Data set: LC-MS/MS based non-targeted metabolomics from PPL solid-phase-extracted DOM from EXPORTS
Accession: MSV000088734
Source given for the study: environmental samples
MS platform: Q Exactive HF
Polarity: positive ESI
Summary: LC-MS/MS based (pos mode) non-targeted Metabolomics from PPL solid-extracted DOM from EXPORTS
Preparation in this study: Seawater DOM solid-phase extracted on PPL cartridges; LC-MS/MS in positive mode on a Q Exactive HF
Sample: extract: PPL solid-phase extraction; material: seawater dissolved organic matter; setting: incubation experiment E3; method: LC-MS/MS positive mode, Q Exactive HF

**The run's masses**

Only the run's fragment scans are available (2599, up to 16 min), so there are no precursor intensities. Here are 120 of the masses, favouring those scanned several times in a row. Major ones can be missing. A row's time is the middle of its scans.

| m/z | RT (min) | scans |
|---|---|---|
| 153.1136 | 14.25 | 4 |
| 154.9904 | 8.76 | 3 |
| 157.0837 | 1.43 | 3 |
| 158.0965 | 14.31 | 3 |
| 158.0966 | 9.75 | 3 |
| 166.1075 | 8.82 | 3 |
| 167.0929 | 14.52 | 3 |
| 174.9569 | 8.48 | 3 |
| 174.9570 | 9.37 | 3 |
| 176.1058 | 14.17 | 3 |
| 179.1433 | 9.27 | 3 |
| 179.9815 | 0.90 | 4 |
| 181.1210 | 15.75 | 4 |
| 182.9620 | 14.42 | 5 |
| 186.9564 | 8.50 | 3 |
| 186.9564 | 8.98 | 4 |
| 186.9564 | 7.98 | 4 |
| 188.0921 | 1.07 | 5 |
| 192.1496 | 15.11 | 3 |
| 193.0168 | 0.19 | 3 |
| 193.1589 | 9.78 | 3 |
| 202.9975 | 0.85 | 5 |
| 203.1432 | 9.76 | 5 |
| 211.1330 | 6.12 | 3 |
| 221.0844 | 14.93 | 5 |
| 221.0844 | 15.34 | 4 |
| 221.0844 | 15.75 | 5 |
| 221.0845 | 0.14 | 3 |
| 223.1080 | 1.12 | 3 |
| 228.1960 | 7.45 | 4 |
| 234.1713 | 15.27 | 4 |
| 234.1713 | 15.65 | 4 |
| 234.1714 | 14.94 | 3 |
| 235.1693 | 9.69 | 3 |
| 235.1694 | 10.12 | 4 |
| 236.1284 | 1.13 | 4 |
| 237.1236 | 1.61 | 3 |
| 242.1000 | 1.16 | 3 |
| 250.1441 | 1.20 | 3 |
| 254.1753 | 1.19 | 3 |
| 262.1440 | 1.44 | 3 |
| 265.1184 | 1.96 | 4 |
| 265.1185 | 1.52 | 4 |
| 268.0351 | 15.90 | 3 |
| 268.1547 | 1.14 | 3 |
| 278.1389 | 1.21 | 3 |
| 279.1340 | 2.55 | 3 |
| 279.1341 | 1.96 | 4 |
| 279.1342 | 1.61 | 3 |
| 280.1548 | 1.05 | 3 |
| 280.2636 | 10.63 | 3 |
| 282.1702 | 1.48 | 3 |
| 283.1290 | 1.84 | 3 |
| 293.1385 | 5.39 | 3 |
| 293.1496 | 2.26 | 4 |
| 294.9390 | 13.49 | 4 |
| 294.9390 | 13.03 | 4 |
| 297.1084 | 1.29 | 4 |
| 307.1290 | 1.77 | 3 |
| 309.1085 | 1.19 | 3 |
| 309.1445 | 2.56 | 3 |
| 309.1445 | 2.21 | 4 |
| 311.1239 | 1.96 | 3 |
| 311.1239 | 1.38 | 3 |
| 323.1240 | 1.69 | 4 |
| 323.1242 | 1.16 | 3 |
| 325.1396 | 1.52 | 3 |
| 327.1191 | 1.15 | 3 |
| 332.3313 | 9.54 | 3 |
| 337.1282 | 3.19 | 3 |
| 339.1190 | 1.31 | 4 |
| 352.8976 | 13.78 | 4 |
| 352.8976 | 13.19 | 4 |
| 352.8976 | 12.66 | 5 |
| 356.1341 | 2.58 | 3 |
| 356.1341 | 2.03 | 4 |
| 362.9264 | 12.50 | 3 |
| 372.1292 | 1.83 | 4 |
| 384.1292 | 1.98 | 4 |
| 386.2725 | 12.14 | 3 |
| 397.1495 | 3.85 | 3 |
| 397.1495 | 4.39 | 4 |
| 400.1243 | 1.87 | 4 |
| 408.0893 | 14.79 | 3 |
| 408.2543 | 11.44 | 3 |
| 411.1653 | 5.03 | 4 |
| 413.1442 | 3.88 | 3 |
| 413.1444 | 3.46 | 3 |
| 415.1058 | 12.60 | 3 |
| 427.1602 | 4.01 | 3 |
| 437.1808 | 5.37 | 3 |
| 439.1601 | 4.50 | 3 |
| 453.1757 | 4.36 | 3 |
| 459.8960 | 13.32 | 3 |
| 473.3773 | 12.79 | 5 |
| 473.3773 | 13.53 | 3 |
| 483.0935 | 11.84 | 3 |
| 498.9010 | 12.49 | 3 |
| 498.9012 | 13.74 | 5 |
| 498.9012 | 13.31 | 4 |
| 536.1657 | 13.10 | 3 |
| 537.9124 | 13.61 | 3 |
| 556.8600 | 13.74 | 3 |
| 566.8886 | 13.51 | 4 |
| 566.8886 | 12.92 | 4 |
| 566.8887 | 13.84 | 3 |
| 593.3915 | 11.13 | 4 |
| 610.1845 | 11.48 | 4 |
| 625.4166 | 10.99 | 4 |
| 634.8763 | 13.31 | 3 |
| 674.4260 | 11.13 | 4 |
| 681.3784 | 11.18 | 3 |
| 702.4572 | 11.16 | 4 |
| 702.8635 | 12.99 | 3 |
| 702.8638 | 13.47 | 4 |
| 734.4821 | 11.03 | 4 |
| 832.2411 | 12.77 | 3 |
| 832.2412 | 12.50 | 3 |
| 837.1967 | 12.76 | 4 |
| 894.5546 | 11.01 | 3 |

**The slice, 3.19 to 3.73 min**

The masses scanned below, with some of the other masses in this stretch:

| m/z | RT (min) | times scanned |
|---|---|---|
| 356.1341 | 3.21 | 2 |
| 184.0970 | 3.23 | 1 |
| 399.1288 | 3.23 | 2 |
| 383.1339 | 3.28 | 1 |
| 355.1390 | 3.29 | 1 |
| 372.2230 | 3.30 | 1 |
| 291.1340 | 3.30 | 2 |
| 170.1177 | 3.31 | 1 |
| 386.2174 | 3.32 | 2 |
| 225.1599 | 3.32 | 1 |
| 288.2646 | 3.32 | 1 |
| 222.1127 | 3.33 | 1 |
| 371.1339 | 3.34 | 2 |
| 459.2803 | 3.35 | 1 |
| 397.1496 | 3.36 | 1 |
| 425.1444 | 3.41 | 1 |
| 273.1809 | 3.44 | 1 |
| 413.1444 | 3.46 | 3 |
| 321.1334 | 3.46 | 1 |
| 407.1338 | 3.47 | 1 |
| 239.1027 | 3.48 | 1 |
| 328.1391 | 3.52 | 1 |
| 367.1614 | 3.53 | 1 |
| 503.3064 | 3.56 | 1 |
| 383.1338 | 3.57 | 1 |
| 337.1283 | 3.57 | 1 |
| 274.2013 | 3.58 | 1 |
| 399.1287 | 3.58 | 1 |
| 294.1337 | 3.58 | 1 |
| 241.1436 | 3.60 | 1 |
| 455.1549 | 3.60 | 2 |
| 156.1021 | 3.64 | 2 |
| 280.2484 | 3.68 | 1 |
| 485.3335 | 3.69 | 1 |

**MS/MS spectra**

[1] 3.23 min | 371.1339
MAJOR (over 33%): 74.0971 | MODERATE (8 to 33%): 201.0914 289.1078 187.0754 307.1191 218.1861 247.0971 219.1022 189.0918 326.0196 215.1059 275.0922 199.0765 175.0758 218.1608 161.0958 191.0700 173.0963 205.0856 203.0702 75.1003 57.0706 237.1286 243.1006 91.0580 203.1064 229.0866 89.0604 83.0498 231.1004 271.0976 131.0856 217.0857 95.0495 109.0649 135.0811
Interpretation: Likely formula C17H22O9 ([M+H]+, ion C17H23O9+).
Assigned peaks: 57.0706: C4H9+ | 83.0498: C5H7O+ | 89.0604: C4H9O2+ | 95.0495: C6H7O+ | 109.0649: C7H9O+ | 131.0856: C10H11+ | 135.0811: C9H11O+ | 161.0958: C11H13O+ | 173.0963: C12H13O+ (loss of C5H10O8) | 175.0758: C11H11O2+ (loss of C6H12O7) | 187.0754: C12H11O2+ (loss of C5H12O7) | 189.0918: C12H13O2+ (loss of C5H10O7) | 191.0700: C11H11O3+ (loss of C6H12O6) | 199.0765: C13H11O2+ | 201.0914: C13H13O2+ (loss of C4H10O7) | 203.0702: C12H11O3+ (loss of C5H12O6) | 203.1064: C13H15O2+ (loss of C4H8O7) | 205.0856: C12H13O3+ (loss of C5H10O6) | 217.0857: C13H13O3+ (loss of C4H10O6) | 219.1022: C13H15O3+ (loss of C4H8O6) | 229.0866: C14H13O3+ | 247.0971: C14H15O4+ (loss of C3H8O5) | 271.0976: C16H15O4+ | 275.0922: C15H15O5+ | 289.1078: C16H17O5+ | 307.1191: C16H19O6+ (loss of CH2O2 + H2O)

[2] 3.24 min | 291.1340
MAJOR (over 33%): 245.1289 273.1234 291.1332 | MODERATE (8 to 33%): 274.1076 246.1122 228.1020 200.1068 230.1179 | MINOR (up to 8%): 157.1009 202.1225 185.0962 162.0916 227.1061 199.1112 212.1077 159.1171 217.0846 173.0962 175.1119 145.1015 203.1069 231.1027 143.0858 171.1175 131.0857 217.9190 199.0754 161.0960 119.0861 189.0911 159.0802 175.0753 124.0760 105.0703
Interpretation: Ion formula C15H19N2O4+; adduct and structure open.
Assigned peaks: 105.0703: C8H9+ (loss of C7H10N2O4) | 119.0861: C9H11+ (loss of C6H8N2O4) | 124.0760: C7H10NO+ (loss of C8H9NO3) | 131.0857: C10H11+ (loss of C5H8N2O4) | 143.0858: C11H11+ (loss of C4H8N2O4) | 145.1015: C11H13+ (loss of C4H6N2O4) | 157.1009: C12H13+ (loss of C3H6N2O4) | 159.0802: C11H11O+ (loss of C4H8N2O3) | 159.1171: C12H15+ (loss of C3H4N2O4) | 161.0960: C11H13O+ (loss of C4H6N2O3) | 162.0916: C10H12NO+ (loss of C5H7NO3) | 171.1175: C13H15+ (loss of C2H4N2O4) | 173.0962: C12H13O+ (loss of C3H6N2O3) | 175.0753: C11H11O2+ (loss of C4H8N2O2) | 175.1119: C12H15O+ (loss of C3H4N2O3) | 185.0962: C13H13O+ (loss of C2H6N2O3) | 189.0911: C12H13O2+ (loss of C3H6N2O2) | 199.0754: C13H11O2+ (loss of C2H8N2O2) | 200.1068: C13H14NO+ (loss of C2H5NO3) | 202.1225: C13H16NO+ (loss of C2H3NO3) | 203.1069: C13H15O2+ (loss of C2H4N2O2) | 212.1077: C14H14NO+ (loss of CH5NO3) | 228.1020: C14H14NO2+ (loss of CH5NO2) | 230.1179: C14H16NO2+ (loss of CH3NO2) | 231.1027: C14H15O3+ (loss of CH4N2O) | 245.1289: C14H17N2O2+ (loss of CH2O2) | 273.1234: C15H17N2O3+ (loss of H2O) | 274.1076: C15H16NO4+ (loss of NH3) | 291.1332: C15H19N2O4+ precursor

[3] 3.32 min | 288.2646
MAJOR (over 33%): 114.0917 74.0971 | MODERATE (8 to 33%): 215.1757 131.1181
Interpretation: Ranked ion formulas (unconfirmed): C15H34N3O2+ 0.79. The first would be C15H33N3O2 as [M+H]+. If C15H34N3O2+: fragment formulas: 215.1757 C11H23N2O2+, 131.1181 C6H15N2O+, 114.0917 C6H12NO+, 74.0971 C4H12N+.

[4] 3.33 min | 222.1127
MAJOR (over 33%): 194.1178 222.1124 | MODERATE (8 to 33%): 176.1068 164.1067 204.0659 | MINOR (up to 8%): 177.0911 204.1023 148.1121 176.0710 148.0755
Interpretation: Likely formula C12H15NO3 ([M+H]+, ion C12H16NO3+).
Assigned peaks: 148.0755: C9H10NO+ (loss of C3H6O2) | 148.1121: C10H14N+ (loss of C2H2O3) | 164.1067: C10H14NO+ (loss of C2H2O2) | 176.0710: C10H10NO2+ (loss of C2H6O) | 176.1068: C11H14NO+ (loss of CH2O2) | 177.0911: C11H13O2+ (loss of CH3NO) | 194.1178: C11H16NO2+ (loss of CO) | 204.1023: C12H14NO2+ (loss of H2O) | 222.1124: C12H16NO3+ precursor

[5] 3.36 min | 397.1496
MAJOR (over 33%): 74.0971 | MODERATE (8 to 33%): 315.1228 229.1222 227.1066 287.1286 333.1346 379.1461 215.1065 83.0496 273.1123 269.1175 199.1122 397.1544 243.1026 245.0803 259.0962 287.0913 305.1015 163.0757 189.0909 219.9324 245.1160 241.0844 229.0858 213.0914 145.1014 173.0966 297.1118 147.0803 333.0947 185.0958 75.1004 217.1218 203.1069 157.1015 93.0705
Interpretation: Likely formula C19H24O9 ([M+H]+, ion C19H25O9+).
Assigned peaks: 83.0496: C5H7O+ | 93.0705: C7H9+ | 145.1014: C11H13+ | 147.0803: C10H11O+ | 157.1015: C12H13+ | 163.0757: C10H11O2+ | 173.0966: C12H13O+ | 185.0958: C13H13O+ | 189.0909: C12H13O2+ | 199.1122: C14H15O+ (loss of C5H10O8) | 203.1069: C13H15O2+ (loss of C6H10O7) | 213.0914: C14H13O2+ (loss of C5H12O7) | 215.1065: C14H15O2+ (loss of C5H10O7) | 227.1066: C15H15O2+ (loss of C4H10O7) | 229.0858: C14H13O3+ (loss of C5H12O6) | 229.1222: C15H17O2+ (loss of C4H8O7) | 243.1026: C15H15O3+ (loss of C4H10O6) | 269.1175: C17H17O3+ | 273.1123: C16H17O4+ (loss of C3H8O5) | 287.1286: C17H19O4+ (loss of C2H6O5) | 315.1228: C18H19O5+ | 333.1346: C18H21O6+ (loss of CH2O2 + H2O) | 397.1544: C19H25O9+ precursor

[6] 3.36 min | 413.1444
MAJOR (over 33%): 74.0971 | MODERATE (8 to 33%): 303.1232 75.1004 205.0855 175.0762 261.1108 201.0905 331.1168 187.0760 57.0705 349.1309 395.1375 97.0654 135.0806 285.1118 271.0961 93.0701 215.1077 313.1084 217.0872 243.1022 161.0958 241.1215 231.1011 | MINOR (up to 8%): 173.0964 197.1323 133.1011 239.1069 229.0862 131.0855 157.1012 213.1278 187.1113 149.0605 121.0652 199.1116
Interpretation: Likely formula C19H24O10 ([M+H]+, ion C19H25O10+).

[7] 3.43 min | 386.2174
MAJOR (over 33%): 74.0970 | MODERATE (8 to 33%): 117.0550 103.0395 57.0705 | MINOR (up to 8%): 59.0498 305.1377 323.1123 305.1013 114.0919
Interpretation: Ion formula probably C19H32NO7+. A better scan would help confirm this.
Assigned peaks: 57.0705: C4H9+ | 59.0498: C3H7O+ | 103.0395: C4H7O3+ | 117.0550: C5H9O3+

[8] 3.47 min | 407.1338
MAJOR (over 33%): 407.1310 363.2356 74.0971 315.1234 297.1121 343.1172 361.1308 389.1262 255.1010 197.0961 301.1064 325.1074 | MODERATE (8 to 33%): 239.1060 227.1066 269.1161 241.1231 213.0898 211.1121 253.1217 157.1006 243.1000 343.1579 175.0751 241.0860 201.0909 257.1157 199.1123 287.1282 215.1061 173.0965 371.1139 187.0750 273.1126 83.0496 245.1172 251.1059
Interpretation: Ion formula C20H23O9+; adduct and structure open.

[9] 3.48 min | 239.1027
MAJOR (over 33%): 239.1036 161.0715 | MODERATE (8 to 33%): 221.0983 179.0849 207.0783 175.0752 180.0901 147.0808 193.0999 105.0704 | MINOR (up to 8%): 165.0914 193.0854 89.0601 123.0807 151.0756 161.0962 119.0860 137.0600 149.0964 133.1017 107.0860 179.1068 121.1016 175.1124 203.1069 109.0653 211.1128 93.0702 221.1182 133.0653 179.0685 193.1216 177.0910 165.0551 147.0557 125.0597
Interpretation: Likely formula C11H14N2O4 ([M+H]+, ion C11H15N2O4+).
Ranked candidates for C11H14N2O4 [M+H]+: 3-[5-(3-methoxy-3-oxopropyl)pyrazin-2-yl]propanoic acid, COC(=O)CCc1cnc(CCC(=O)O)cn1: 27% | not listed: 73%
Assigned peaks: 89.0601: C4H9O2+ (loss of C7H6N2O2) | 93.0702: C7H9+ (loss of C4H6N2O4) | 105.0704: C8H9+ (loss of C3H6N2O4) | 107.0860: C8H11+ (loss of C3H4N2O4) | 109.0653: C7H9O+ (loss of C4H6N2O3) | 119.0860: C9H11+ (loss of C2H4N2O4) | 121.1016: C9H13+ (loss of C2H2N2O4) | 123.0807: C8H11O+ (loss of C3H4N2O3) | 125.0597: C7H9O2+ (loss of C4H6N2O2) | 133.0653: C9H9O+ (loss of C2H6N2O3) | 133.1017: C10H13+ (loss of CH2N2O4) | 137.0600: C8H9O2+ (loss of C3H6N2O2) | 147.0557: C8H7N2O+ (loss of C3H8O3) | 147.0808: C10H11O+ (loss of CH4N2O3) | 149.0964: C10H13O+ (loss of CH2N2O3) | 151.0756: C9H11O2+ (loss of C2H4N2O2) | 161.0715: C9H9N2O+ (loss of C2H6O3) | 165.0551: C9H9O3+ (loss of C2H6N2O) | 165.0914: C10H13O2+ (loss of CH2N2O2) | 180.0901: C9H12N2O2+• | 239.1036: C11H15N2O4+ precursor

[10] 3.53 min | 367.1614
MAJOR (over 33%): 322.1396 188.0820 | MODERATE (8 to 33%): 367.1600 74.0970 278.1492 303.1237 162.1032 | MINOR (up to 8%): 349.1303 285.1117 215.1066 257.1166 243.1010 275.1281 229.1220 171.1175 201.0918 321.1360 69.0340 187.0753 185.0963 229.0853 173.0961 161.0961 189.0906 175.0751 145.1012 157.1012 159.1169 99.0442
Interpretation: Small ions: 162.1032 C9H12N3+, 74.0970 C4H12N+.

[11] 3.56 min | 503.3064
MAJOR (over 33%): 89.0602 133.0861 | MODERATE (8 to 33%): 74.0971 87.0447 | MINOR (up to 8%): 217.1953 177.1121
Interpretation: [M+H]+ of C22H46O12, probably undecaethylene glycol, OCCOCCOCCOCCOCCOCCOCCOCCOCCOCCOCCO. Class: Organooxygen compounds.
Ranked candidates for C22H46O12 [M+H]+: undecaethylene glycol, OCCOCCOCCOCCOCCOCCOCCOCCOCCOCCOCCO: 85% | not listed: 15%
Assigned peaks: 87.0447: C4H7O2+ | 89.0602: C4H9O2+ (*CCOCCO) | 133.0861: C6H13O3+ (*CCOCCOCCO) | 177.1121: C8H17O4+ (*CCOCCOCCOCCO) | 217.1953: C16H25+

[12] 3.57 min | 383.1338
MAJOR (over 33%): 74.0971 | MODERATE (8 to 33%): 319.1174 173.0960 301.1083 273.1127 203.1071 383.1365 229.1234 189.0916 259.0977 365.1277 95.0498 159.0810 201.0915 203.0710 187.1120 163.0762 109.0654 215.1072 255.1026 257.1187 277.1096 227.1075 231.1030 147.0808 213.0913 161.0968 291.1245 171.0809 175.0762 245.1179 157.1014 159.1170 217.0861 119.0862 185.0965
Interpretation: Likely formula C18H22O9 ([M+H]+, ion C18H23O9+).
Assigned peaks: 95.0498: C6H7O+ | 109.0654: C7H9O+ | 119.0862: C9H11+ | 147.0808: C10H11O+ | 157.1014: C12H13+ | 159.0810: C11H11O+ | 159.1170: C12H15+ | 161.0968: C11H13O+ | 163.0762: C10H11O2+ | 171.0809: C12H11O+ | 173.0960: C12H13O+ | 175.0762: C11H11O2+ | 185.0965: C13H13O+ (loss of C5H10O8) | 187.1120: C13H15O+ (loss of C5H8O8) | 189.0916: C12H13O2+ (loss of C6H10O7) | 201.0915: C13H13O2+ (loss of C5H10O7) | 203.0710: C12H11O3+ (loss of C6H12O6) | 203.1071: C13H15O2+ (loss of C5H8O7) | 213.0913: C14H13O2+ (loss of C4H10O7) | 215.1072: C14H15O2+ (loss of C4H8O7) | 217.0861: C13H13O3+ (loss of C5H10O6) | 227.1075: C15H15O2+ (loss of C3H8O7) | 229.1234: C15H17O2+ (loss of C3H6O7) | 231.1030: C14H15O3+ (loss of C4H8O6) | 245.1179: C15H17O3+ (loss of C3H6O6) | 255.1026: C16H15O3+ | 257.1187: C16H17O3+ (loss of C2H6O6) | 259.0977: C15H15O4+ (loss of C3H8O5) | 273.1127: C16H17O4+ (loss of C2H6O5) | 291.1245: C16H19O5+ (loss of C2H4O4) | 301.1083: C17H17O5+ | 383.1365: C18H23O9+ precursor

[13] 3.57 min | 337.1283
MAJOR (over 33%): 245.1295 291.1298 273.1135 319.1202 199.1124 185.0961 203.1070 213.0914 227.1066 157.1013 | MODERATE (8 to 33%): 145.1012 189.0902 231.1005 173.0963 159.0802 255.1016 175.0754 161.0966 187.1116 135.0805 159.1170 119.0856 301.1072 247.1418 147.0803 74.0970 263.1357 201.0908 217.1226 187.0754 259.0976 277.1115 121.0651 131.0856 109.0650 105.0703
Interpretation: Mass differences fit 2 H2O to 301.1072, CH2O2 + H2O to 273.1135, C6H10O5 to 175.0754, C6H8O6 to 161.0966. Small ions: 159.1170 C12H15+, 157.1013 C12H13+, 145.1012 C11H13+, 135.0805 C9H11O+, 131.0856 C10H11+, 121.0651 C8H9O+, 119.0856 C9H11+, 109.0650 C7H9O+, 105.0703 C8H9+, 74.0970 C4H12N+.

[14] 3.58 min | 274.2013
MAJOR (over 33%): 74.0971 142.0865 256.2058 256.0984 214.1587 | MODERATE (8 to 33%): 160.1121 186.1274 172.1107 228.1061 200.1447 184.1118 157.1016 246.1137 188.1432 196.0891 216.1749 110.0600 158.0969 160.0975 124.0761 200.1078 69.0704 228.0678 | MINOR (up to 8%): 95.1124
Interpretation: Small ions: 160.0975 C7H14NO3+, 142.0865 C7H12NO2+, 74.0971 C4H12N+, 69.0704 C5H9+.

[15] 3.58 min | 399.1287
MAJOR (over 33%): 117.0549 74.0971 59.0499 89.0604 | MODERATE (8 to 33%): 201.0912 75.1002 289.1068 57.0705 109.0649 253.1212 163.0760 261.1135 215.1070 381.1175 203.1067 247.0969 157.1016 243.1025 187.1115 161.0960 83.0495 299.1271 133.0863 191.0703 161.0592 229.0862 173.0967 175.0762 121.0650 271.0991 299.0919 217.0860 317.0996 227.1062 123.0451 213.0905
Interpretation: Ion formula probably C18H23O10+.
Assigned peaks: 57.0705: C4H9+ | 59.0499: C3H7O+ | 83.0495: C5H7O+ | 89.0604: C4H9O2+ | 109.0649: C7H9O+ | 117.0549: C5H9O3+ | 121.0650: C8H9O+ | 123.0451: C7H7O2+ | 133.0863: C6H13O3+ | 157.1016: C12H13+ | 161.0960: C11H13O+ | 163.0760: C10H11O2+ | 173.0967: C12H13O+ | 175.0762: C11H11O2+ | 187.1115: C13H15O+ | 191.0703: C11H11O3+ | 201.0912: C13H13O2+ (loss of C5H10O8) | 203.1067: C13H15O2+ (loss of C5H8O8) | 215.1070: C14H15O2+ (loss of C4H8O8) | 217.0860: C13H13O3+ (loss of C5H10O7) | 229.0862: C14H13O3+ (loss of C4H10O7) | 243.1025: C15H15O3+ (loss of C3H8O7) | 247.0969: C14H15O4+ (loss of C4H8O6) | 261.1135: C15H17O4+ (loss of C3H6O6) | 299.0919: C17H15O5+

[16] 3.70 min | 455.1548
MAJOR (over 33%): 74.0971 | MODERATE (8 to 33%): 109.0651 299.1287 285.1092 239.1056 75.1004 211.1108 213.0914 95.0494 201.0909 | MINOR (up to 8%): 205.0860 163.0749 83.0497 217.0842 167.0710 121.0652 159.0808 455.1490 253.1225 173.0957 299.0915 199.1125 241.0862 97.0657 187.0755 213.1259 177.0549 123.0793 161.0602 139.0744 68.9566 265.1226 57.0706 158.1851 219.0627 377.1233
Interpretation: Ion formula probably C21H27O11+. Another ion of the same compound would help confirm this. Much of the strong signal is not assigned to this ion.

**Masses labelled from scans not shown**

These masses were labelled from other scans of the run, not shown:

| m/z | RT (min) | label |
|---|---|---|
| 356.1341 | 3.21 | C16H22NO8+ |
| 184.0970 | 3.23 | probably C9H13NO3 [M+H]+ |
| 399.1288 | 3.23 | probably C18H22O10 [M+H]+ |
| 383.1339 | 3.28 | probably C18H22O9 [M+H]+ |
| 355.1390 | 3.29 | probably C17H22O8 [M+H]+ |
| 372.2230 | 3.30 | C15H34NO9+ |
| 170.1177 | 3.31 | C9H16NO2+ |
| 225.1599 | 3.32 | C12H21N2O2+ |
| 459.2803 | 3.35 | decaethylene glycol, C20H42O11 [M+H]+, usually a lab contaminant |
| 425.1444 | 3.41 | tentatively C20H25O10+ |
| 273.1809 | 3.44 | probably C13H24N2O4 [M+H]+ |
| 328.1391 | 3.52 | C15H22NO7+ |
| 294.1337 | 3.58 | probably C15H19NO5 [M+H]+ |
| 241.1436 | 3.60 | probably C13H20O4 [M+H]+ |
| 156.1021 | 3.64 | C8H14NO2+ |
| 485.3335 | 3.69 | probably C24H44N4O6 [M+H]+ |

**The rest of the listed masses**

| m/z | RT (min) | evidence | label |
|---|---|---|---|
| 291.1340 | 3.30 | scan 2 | C15H19N2O4+ |
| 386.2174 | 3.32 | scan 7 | tentatively C19H32NO7+ |
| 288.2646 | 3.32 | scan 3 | not assigned |
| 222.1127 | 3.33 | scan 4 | probably C12H15NO3 [M+H]+ |
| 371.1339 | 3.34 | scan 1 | probably C17H22O9 [M+H]+ |
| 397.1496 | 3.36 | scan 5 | probably C19H24O9 [M+H]+ |
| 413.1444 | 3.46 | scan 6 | probably C19H24O10 [M+H]+ |
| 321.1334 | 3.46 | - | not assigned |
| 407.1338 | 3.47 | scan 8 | probably C20H23O9+ |
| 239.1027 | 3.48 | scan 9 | probably C11H14N2O4 [M+H]+ |
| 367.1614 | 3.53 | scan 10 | not assigned |
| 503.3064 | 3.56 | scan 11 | likely undecaethylene glycol, C22H46O12 [M+H]+, usually a lab contaminant |
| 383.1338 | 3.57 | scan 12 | probably C18H22O9 [M+H]+ |
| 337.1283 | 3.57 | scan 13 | not assigned |
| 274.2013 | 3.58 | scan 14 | not assigned |
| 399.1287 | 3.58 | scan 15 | tentatively C18H23O10+ |
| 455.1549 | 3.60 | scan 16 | tentatively C21H27O11+ (the spectrum may be mixed) |
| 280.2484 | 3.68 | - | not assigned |